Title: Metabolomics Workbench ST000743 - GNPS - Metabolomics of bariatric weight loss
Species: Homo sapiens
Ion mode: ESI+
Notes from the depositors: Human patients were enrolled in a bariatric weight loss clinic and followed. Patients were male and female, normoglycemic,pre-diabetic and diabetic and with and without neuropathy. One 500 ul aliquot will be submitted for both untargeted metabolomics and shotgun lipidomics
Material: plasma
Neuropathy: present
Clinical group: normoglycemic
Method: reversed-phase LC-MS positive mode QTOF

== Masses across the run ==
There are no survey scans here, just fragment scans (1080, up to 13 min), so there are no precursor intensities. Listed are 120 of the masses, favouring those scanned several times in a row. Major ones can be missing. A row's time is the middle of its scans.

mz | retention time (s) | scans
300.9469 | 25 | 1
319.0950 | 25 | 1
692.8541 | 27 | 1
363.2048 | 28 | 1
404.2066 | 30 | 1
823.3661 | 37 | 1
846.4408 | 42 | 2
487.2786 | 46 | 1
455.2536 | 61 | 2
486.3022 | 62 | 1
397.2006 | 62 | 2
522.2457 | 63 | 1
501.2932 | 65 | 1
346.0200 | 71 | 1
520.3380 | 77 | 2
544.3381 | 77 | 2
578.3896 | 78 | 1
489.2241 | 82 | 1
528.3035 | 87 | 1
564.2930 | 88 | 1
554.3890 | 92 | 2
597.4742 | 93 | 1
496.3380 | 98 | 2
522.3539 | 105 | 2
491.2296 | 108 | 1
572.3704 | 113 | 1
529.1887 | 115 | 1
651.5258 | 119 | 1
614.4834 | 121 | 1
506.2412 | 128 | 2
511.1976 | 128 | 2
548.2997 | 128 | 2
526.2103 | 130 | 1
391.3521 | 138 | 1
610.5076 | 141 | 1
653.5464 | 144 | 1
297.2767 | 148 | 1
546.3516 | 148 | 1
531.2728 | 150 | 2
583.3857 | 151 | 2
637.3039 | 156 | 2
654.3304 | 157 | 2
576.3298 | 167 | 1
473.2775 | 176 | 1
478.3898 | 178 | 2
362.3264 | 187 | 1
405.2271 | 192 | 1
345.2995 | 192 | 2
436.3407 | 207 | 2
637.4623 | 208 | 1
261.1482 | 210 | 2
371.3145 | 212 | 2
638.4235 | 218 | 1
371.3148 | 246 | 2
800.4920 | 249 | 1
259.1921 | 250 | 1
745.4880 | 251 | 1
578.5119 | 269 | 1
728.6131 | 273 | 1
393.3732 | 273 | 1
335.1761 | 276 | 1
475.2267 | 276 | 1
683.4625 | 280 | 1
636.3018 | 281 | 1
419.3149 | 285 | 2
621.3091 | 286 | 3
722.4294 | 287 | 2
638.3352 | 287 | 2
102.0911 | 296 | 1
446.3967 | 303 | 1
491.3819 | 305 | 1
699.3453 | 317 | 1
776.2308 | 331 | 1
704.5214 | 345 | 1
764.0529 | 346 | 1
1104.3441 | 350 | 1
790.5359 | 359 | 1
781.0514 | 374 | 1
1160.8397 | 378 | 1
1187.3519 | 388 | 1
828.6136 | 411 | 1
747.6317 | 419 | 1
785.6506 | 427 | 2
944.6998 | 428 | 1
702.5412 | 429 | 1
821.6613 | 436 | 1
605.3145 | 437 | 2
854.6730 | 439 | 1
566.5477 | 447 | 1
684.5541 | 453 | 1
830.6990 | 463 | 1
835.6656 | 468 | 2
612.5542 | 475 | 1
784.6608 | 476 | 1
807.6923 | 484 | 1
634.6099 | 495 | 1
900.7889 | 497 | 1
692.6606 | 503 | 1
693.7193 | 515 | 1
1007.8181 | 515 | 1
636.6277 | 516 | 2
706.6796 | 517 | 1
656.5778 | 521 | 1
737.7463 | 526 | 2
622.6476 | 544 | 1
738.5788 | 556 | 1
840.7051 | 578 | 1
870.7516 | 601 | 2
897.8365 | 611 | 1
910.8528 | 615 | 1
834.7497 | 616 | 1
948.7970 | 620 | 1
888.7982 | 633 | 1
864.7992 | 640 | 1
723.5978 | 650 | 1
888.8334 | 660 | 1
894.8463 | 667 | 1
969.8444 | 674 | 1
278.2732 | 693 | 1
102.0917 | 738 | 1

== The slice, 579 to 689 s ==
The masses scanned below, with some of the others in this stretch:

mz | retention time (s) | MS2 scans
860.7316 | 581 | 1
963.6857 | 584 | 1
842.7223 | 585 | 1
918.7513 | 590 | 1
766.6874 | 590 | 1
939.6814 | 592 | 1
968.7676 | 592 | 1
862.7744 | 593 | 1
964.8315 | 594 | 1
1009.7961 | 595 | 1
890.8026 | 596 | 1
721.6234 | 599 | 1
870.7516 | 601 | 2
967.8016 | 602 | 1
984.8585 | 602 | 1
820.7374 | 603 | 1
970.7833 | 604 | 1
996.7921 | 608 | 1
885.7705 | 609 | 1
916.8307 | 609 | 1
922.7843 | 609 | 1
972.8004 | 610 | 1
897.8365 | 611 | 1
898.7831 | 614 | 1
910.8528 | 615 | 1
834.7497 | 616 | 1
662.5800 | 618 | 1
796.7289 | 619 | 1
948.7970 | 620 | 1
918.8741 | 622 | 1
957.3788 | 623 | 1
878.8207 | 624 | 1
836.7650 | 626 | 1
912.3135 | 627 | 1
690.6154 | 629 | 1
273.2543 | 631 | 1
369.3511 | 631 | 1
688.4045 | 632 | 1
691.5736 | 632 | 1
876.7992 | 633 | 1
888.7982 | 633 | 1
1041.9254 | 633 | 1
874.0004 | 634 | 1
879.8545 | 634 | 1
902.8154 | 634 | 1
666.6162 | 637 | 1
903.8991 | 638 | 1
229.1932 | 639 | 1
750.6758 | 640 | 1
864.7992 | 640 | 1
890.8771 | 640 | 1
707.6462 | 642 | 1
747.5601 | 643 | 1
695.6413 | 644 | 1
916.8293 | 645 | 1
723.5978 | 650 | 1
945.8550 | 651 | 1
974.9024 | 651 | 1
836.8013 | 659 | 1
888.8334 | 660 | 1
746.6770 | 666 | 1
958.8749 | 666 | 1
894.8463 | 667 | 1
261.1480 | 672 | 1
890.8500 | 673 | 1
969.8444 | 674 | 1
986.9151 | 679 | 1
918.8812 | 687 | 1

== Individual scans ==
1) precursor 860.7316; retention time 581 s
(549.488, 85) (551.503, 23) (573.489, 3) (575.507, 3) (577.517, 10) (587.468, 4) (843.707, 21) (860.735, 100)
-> Ion C53H98NO7+, likely [M+NH4]+ of C53H94O7; structure open.
Peak formulas, by exact mass: 860.735 C53H98NO7+ (precursor); 843.707 C53H95O7+ loss of NH3; 587.468 C37H63O5+; 577.517 C37H69O4+; 551.503 C35H67O4+; 549.488 C35H65O4+

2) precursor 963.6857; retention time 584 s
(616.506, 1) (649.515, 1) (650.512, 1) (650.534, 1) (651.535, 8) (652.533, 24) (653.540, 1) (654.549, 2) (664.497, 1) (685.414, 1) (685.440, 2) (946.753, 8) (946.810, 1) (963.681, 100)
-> Best ion formula, uncertain: C61H96KO6+.
Peak formulas, by exact mass: 963.681 C61H96KO6+ (precursor); 654.549 C45H75K+•; 652.533 C45H73K+•

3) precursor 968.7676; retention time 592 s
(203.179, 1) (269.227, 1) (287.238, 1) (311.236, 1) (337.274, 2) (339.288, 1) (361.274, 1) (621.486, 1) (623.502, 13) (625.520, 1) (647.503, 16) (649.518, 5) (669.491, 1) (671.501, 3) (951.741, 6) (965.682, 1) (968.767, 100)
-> triacylglycerol; TG 60:12; C63H98O6; [M+NH4]+.
Peak formulas, by exact mass: 968.767 C63H102NO6+ (precursor); 951.741 C63H99O6+ loss of NH3; 671.501 C45H67O4+; 669.491 C45H65O4+; 649.518 C43H69O4+; 647.503 C43H67O4+; 623.502 C41H67O4+; 621.486 C41H65O4+; 361.274 C23H37O3+; 339.288 C21H39O3+; 337.274 C21H37O3+; 311.236 C22H31O+; 287.238 C20H31O+; 269.227 C20H29+; 203.179 C15H23+

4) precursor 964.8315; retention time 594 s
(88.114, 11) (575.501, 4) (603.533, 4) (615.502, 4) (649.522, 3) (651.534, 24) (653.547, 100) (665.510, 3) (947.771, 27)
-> Ion C62H110NO6+, likely [M+NH4]+ of C62H106O6; structure open. Class: Glycerolipids.
Peak formulas, by exact mass: 653.547 C43H73O4+; 651.534 C43H71O4+; 615.502 C39H67O5+; 575.501 C37H67O4+

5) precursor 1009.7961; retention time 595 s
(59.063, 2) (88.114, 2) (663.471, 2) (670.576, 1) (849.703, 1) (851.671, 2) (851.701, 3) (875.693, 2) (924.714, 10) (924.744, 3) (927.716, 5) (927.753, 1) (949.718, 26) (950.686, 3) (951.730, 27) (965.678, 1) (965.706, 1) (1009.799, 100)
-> Best ion formula, uncertain: C65H105N2O6+. Another ion of the same compound would help confirm this.
Peak formulas, by exact mass: 1009.799 C65H105N2O6+ (precursor); 951.730 C62H97NO6+•; 949.718 C62H95NO6+•; 927.716 C59H95N2O6+ loss of C6H10; 924.744 C61H98NO5+ loss of C4H7NO; 851.671 C56H87N2O4+; 663.471 C41H63N2O5+

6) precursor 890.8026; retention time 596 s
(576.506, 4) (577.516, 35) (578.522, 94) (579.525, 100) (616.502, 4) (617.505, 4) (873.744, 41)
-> Best ion formula, uncertain: C56H106NO6+. The selected precursor is its M+2 isotope peak.

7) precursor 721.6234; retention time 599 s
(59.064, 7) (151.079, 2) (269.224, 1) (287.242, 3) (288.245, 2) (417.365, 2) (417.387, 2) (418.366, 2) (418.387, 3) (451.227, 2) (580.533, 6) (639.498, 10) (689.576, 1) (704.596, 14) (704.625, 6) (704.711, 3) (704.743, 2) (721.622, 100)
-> The ion is C47H81N2O3+. Another ion of the same compound would help confirm this.

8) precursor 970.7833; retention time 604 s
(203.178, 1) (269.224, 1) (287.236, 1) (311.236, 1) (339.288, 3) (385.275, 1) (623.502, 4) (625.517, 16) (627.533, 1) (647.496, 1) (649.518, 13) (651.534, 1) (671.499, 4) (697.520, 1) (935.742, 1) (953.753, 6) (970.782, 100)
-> Lipid: TG 60:11 (C63H100O6, [M+NH4]+).
Peak formulas, by exact mass: 970.782 C63H104NO6+ (precursor); 953.753 C63H101O6+ loss of NH3; 697.520 C47H69O4+; 671.499 C45H67O4+; 651.534 C43H71O4+; 649.518 C43H69O4+; 625.517 C41H69O4+; 623.502 C41H67O4+; 339.288 C21H39O3+; 311.236 C22H31O+; 287.236 C20H31O+; 203.178 C15H23+

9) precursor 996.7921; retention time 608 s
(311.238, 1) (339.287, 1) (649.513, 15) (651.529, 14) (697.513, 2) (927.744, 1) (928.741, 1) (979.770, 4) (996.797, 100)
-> Neutral losses: NH3 to 979.770. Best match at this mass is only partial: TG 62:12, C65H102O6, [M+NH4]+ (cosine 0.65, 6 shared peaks).

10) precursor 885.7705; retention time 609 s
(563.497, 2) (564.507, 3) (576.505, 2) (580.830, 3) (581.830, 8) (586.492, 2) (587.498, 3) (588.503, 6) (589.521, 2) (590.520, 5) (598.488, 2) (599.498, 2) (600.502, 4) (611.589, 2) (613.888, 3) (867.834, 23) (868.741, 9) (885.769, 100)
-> The ion is C56H102NO6+. The selected precursor is its M+1 isotope peak.

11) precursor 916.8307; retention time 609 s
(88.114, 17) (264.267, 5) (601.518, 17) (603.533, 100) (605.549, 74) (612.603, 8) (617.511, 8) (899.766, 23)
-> Ion C58H110NO6+, likely [M+NH4]+ of C58H106O6; structure open. Class: Glycerolipids.
Peak formulas, by exact mass: 617.511 C39H69O5+; 605.549 C39H73O4+; 603.533 C39H71O4+; 601.518 C39H69O4+; 264.267 C18H34N+

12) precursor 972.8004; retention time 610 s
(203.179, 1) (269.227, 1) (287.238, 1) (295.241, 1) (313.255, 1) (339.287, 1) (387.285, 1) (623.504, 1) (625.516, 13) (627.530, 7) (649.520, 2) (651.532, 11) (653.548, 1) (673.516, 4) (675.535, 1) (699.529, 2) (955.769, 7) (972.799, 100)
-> Lipid: TG 60:10 (C63H102O6, [M+NH4]+).
Peak formulas, by exact mass: 972.799 C63H106NO6+ (precursor); 955.769 C63H103O6+ loss of NH3; 675.535 C45H71O4+; 673.516 C45H69O4+; 653.548 C43H73O4+; 651.532 C43H71O4+; 649.520 C43H69O4+; 625.516 C41H69O4+; 623.504 C41H67O4+; 295.241 C22H31+; 287.238 C20H31O+; 203.179 C15H23+

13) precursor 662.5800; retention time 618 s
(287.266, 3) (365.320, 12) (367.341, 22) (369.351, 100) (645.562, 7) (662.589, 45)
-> Probably CE 18:4, C45H72O2, as [M+NH4]+. This scan alone may not settle the call.
Peak formulas, by exact mass: 662.589 C45H76NO2+ (precursor); 645.562 C45H73O2+ loss of NH3; 369.351 C27H45+; 365.320 C27H41+

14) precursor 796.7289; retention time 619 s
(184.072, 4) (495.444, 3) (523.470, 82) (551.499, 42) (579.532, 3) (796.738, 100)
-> Ion C49H98NO6+, likely [M+NH4]+ of C49H94O6; structure open. Class: Glycerolipids.
Peak formulas, by exact mass: 796.738 C49H98NO6+ (precursor); 523.470 C33H63O4+

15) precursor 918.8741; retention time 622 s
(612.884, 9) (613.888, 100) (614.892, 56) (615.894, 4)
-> Best ion formula, uncertain: C59H114NO5+. The selected precursor is its M+2 isotope peak.

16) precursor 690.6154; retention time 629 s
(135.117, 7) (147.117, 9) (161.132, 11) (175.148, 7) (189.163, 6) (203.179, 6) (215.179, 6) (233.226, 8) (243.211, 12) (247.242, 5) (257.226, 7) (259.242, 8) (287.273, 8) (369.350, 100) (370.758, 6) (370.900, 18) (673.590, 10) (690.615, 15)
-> cholesteryl ester; CE 20:4; C47H76O2; [M+NH4]+. The chain is known only by its carbons and double bonds.
Peak formulas, by exact mass: 690.615 C47H80NO2+ (precursor); 673.590 C47H77O2+ loss of NH3; 369.350 C27H45+; 287.273 C21H35+; 259.242 C19H31+; 257.226 C19H29+; 247.242 C18H31+; 243.211 C18H27+; 233.226 C17H29+; 215.179 C16H23+; 203.179 C15H23+; 189.163 C14H21+; 175.148 C13H19+; 161.132 C12H17+; 147.117 C11H15+; 135.117 C10H15+

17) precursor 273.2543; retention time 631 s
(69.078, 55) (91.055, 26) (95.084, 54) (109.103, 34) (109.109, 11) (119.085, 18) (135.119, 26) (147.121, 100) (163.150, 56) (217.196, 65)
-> Not annotated.

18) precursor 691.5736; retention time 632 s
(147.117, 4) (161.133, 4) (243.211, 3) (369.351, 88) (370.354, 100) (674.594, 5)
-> Candidate ion formulas, none certain: C45H75N2O3+ 0.11.

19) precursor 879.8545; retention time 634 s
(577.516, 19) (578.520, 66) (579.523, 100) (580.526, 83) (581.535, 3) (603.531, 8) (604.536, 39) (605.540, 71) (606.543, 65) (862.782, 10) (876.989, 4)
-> Best ion formula, uncertain: C56H112NO5+. The selected precursor is its M+1 isotope peak.

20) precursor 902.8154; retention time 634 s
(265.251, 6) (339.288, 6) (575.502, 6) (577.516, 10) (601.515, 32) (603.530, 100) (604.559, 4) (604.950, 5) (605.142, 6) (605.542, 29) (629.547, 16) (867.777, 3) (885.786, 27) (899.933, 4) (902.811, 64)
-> The ion is C57H108NO6+. Class: Glycerolipids.
Peak formulas, by exact mass: 902.811 C57H108NO6+ (precursor); 885.786 C57H105O6+ loss of NH3; 629.547 C41H73O4+; 605.542 C38H71NO4+•; 601.515 C39H69O4+; 577.516 C37H69O4+; 575.502 C37H67O4+; 339.288 C21H39O3+; 265.251 C18H33O+

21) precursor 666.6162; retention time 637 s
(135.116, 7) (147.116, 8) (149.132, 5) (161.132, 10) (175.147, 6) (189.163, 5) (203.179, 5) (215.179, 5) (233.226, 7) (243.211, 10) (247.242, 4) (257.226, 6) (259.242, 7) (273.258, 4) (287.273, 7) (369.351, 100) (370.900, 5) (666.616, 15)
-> Fragments are those of a cholesteryl ester. Mass fits CE 18:2, C45H76O2, as [M+NH4]+. The chain is known only by its carbons and double bonds.
Peak formulas, by exact mass: 666.616 C45H80NO2+ (precursor); 369.351 C27H45+; 287.273 C21H35+; 273.258 C20H33+; 259.242 C19H31+; 257.226 C19H29+; 247.242 C18H31+; 243.211 C18H27+; 233.226 C17H29+; 215.179 C16H23+; 203.179 C15H23+; 189.163 C14H21+; 175.147 C13H19+; 161.132 C12H17+; 149.132 C11H17+; 147.116 C11H15+; 135.116 C10H15+

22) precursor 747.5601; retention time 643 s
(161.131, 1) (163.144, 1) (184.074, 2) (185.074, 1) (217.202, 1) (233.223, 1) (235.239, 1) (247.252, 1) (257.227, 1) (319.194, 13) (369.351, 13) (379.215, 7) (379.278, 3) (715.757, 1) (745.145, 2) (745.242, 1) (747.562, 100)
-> Candidate ion formulas, none certain: C40H80N2O8P+ 0.17.

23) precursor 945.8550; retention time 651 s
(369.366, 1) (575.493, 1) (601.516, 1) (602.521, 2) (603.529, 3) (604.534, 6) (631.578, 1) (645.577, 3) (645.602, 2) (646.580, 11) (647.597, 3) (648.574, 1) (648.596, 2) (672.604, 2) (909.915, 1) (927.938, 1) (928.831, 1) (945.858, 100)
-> The ion is C59H113N2O6+. Another ion of the same compound would help confirm this.
Peak formulas, by exact mass: 945.858 C59H113N2O6+ (precursor); 928.831 C59H110NO6+ loss of NH3; 648.596 C41H78NO4+; 646.580 C41H76NO4+; 645.602 C39H81O6+; 645.577 C37H77N2O6+; 631.578 C40H75N2O3+; 603.529 C34H71N2O6+

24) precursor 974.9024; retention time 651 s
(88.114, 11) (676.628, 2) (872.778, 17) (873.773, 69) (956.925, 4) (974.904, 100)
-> Best ion formula, uncertain: C62H118NO6+. The selected precursor is its M+2 isotope peak.

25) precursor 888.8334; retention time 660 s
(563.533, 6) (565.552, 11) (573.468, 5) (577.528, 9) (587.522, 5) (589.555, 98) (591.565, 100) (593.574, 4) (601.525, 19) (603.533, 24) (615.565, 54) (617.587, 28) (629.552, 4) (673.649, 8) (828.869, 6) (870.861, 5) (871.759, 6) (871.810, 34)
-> Best ion formula, uncertain: C57H110NO5+. Another ion of the same compound would help confirm this.
Peak formulas, by exact mass: 871.810 C57H107O5+ loss of NH3; 673.649 C45H85O3+; 617.587 C41H77O3+; 603.533 C39H71O4+; 589.555 C39H73O3+; 565.552 C37H73O3+

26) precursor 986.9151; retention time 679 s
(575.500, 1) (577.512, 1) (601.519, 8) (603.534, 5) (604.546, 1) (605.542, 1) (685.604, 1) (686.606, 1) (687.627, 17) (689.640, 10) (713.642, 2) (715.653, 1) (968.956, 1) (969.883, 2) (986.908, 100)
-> Best ion formula, uncertain: C63H120NO6+.
Peak formulas, by exact mass: 986.908 C63H120NO6+ (precursor); 969.883 C63H117O6+ loss of NH3; 713.642 C47H85O4+; 689.640 C45H85O4+; 687.627 C45H83O4+; 686.606 C44H80NO4+; 603.534 C39H71O4+; 601.519 C39H69O4+; 575.500 C37H67O4+

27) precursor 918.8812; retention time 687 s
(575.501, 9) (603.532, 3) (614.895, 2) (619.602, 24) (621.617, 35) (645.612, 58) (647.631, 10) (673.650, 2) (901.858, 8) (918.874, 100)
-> Neutral losses: NH3 to 901.858. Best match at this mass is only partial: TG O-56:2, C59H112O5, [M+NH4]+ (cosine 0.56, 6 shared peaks).

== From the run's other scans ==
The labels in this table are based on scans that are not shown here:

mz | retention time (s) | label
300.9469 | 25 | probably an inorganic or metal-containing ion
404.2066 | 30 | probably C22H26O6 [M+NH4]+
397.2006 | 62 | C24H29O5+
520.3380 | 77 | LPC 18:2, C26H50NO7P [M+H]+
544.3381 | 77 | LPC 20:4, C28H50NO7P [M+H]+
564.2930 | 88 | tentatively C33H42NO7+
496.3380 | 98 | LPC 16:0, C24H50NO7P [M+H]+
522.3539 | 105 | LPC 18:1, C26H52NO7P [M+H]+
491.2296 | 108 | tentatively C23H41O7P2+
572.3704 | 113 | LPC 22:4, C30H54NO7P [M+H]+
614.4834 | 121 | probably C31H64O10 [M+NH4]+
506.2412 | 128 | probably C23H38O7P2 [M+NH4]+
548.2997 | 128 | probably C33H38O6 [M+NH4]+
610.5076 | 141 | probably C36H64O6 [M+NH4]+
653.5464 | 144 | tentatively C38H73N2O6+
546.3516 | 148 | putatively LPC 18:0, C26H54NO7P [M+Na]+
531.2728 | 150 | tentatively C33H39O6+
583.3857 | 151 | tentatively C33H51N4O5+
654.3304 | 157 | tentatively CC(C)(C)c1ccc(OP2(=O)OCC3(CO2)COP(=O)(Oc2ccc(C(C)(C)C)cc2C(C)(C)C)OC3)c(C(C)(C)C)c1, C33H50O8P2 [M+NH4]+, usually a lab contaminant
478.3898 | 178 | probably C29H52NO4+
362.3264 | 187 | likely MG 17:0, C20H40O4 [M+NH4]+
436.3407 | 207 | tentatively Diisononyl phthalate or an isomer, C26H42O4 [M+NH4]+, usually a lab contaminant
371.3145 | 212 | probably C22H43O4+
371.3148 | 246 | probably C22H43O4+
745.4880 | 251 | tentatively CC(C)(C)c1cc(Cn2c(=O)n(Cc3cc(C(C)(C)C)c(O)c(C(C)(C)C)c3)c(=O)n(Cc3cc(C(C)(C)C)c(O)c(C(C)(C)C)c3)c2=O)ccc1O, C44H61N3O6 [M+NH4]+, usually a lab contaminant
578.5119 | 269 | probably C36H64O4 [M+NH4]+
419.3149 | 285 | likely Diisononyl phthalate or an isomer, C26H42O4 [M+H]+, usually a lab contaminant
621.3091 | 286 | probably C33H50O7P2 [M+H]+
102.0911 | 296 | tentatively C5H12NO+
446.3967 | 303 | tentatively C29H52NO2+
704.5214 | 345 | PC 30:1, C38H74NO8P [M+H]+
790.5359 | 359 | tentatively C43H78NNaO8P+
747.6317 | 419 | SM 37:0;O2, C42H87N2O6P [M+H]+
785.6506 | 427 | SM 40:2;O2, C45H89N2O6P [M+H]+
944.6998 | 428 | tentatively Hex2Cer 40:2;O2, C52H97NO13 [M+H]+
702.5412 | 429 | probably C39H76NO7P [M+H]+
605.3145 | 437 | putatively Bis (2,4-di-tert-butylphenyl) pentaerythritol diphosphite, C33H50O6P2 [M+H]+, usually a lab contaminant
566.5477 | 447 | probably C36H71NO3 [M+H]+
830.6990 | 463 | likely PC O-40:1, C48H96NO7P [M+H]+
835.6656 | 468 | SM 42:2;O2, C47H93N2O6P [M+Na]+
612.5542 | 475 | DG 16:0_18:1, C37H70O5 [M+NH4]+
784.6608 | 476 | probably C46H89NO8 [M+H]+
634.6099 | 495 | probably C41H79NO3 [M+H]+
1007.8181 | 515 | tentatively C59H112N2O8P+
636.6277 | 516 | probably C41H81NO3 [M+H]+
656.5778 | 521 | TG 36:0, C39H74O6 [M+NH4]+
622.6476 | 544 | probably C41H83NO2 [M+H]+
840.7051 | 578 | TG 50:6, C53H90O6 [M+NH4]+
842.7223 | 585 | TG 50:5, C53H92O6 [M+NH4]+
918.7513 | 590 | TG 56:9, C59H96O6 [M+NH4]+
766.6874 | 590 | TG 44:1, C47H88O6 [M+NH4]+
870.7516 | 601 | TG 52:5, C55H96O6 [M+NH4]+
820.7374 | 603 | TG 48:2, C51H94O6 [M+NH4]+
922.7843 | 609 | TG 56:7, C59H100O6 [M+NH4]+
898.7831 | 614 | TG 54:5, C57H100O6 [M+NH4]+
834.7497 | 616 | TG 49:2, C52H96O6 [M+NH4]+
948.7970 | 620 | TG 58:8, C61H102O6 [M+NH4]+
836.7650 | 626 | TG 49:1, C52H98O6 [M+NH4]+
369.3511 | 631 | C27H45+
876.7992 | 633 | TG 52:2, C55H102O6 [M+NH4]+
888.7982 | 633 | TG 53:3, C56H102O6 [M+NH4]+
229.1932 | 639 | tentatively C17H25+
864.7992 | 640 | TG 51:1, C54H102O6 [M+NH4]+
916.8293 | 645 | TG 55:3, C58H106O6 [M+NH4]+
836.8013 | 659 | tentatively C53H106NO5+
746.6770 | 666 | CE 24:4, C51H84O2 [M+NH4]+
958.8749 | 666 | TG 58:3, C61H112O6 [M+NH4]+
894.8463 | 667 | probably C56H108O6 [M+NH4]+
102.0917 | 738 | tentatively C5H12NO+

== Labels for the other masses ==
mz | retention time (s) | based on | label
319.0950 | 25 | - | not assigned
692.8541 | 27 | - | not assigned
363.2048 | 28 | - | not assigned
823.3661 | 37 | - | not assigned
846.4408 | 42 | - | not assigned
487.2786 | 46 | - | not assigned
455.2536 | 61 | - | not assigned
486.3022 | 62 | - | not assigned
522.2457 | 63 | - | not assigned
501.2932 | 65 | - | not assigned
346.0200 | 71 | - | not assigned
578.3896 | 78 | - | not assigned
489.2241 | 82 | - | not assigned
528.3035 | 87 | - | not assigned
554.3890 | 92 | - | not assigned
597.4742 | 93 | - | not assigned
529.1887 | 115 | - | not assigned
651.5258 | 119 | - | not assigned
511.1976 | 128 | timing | probably [M+Na]+ of the molecule that gives 506.2412 (C23H38O7P2)
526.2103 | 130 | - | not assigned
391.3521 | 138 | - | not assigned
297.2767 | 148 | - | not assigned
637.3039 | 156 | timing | probably [M+H]+ of the molecule that gives 654.3304 (C33H50O8P2), usually a lab contaminant
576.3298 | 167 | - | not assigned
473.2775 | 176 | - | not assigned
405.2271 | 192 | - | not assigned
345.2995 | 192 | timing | probably [M+H]+ of the molecule that gives 362.3264 (likely MG 17:0)
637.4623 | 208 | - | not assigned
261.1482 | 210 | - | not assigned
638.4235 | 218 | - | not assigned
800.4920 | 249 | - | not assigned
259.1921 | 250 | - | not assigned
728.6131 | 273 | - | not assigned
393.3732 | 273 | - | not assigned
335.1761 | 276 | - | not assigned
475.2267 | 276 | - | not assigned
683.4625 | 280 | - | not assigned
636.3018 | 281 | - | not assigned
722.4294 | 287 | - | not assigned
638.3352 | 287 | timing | probably [M+NH4]+ of the molecule that gives 621.3091 (C33H50O7P2)
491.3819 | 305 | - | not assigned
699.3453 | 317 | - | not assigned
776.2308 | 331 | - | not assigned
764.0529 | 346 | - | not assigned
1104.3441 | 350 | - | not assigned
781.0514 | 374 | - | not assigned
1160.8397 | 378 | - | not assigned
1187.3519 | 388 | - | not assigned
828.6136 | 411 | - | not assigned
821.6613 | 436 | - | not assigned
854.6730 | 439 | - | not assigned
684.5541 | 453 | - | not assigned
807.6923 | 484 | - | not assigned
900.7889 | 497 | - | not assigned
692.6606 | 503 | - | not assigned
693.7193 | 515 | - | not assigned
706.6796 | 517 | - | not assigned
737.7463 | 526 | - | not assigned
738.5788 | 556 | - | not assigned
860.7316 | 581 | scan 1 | probably C53H94O7 [M+NH4]+
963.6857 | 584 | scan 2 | tentatively C61H96KO6+
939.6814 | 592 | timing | probably [M+K]+ of the molecule that gives 918.7513 (TG 56:9)
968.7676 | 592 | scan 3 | TG 60:12, C63H98O6 [M+NH4]+
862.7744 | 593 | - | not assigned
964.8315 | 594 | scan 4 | probably C62H106O6 [M+NH4]+
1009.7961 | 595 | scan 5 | tentatively C65H105N2O6+
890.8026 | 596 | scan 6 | perhaps an isotope peak of C56H106NO6+
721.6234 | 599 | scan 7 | probably C47H81N2O3+
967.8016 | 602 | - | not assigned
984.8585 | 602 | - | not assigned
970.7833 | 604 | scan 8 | TG 60:11, C63H100O6 [M+NH4]+
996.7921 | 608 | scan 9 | not assigned
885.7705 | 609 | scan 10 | perhaps an isotope peak of C56H102NO6+
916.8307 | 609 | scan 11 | probably C58H106O6 [M+NH4]+
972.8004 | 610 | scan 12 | TG 60:10, C63H102O6 [M+NH4]+
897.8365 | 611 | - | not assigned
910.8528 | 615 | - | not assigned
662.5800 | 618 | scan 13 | likely CE 18:4, C45H72O2 [M+NH4]+
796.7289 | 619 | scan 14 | probably C49H94O6 [M+NH4]+
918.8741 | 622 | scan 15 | perhaps an isotope peak of C59H114NO5+
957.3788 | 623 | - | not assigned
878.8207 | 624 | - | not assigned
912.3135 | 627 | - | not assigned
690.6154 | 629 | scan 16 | CE 20:4, C47H76O2 [M+NH4]+
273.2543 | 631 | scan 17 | not assigned
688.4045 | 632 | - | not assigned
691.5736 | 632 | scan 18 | not assigned
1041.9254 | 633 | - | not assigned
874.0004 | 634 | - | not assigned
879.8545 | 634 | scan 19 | perhaps an isotope peak of C56H112NO5+
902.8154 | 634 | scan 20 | C57H108NO6+
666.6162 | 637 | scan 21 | CE 18:2, C45H76O2 [M+NH4]+
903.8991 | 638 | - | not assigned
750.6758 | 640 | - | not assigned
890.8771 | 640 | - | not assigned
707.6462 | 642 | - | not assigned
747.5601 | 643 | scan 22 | not assigned
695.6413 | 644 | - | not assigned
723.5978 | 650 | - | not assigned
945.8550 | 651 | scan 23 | probably C59H113N2O6+
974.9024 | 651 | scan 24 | perhaps an isotope peak of C62H118NO6+
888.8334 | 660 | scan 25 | tentatively C57H110NO5+
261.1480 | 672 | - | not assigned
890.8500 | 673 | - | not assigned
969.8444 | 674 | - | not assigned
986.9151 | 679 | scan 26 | tentatively C63H120NO6+
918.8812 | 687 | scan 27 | not assigned
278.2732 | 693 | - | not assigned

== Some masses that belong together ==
- At 128 s, 2 masses probably come from one molecule, C23H38O7P2: 506.2412 [M+NH4]+ and 511.1976 [M+Na]+.
- At 157 s, 2 masses probably come from one molecule, tentatively CC(C)(C)c1ccc(OP2(=O)OCC3(CO2)COP(=O)(Oc2ccc(C(C)(C)C)cc2C(C)(C)C)OC3)c(C(C)(C)C)c1 (C33H50O8P2), usually a lab contaminant: 654.3304 [M+NH4]+ and 637.3039 [M+H]+.
- At 187 s, 2 masses probably come from one molecule, likely MG 17:0 (C20H40O4): 362.3264 [M+NH4]+ and 345.2995 [M+H]+.
- At 286 s, 2 masses probably come from one molecule, C33H50O7P2: 621.3091 [M+H]+ and 638.3352 [M+NH4]+.
- At 590 s, 2 masses probably come from one molecule, TG 56:9 (C59H96O6): 918.7513 [M+NH4]+ and 939.6814 [M+K]+.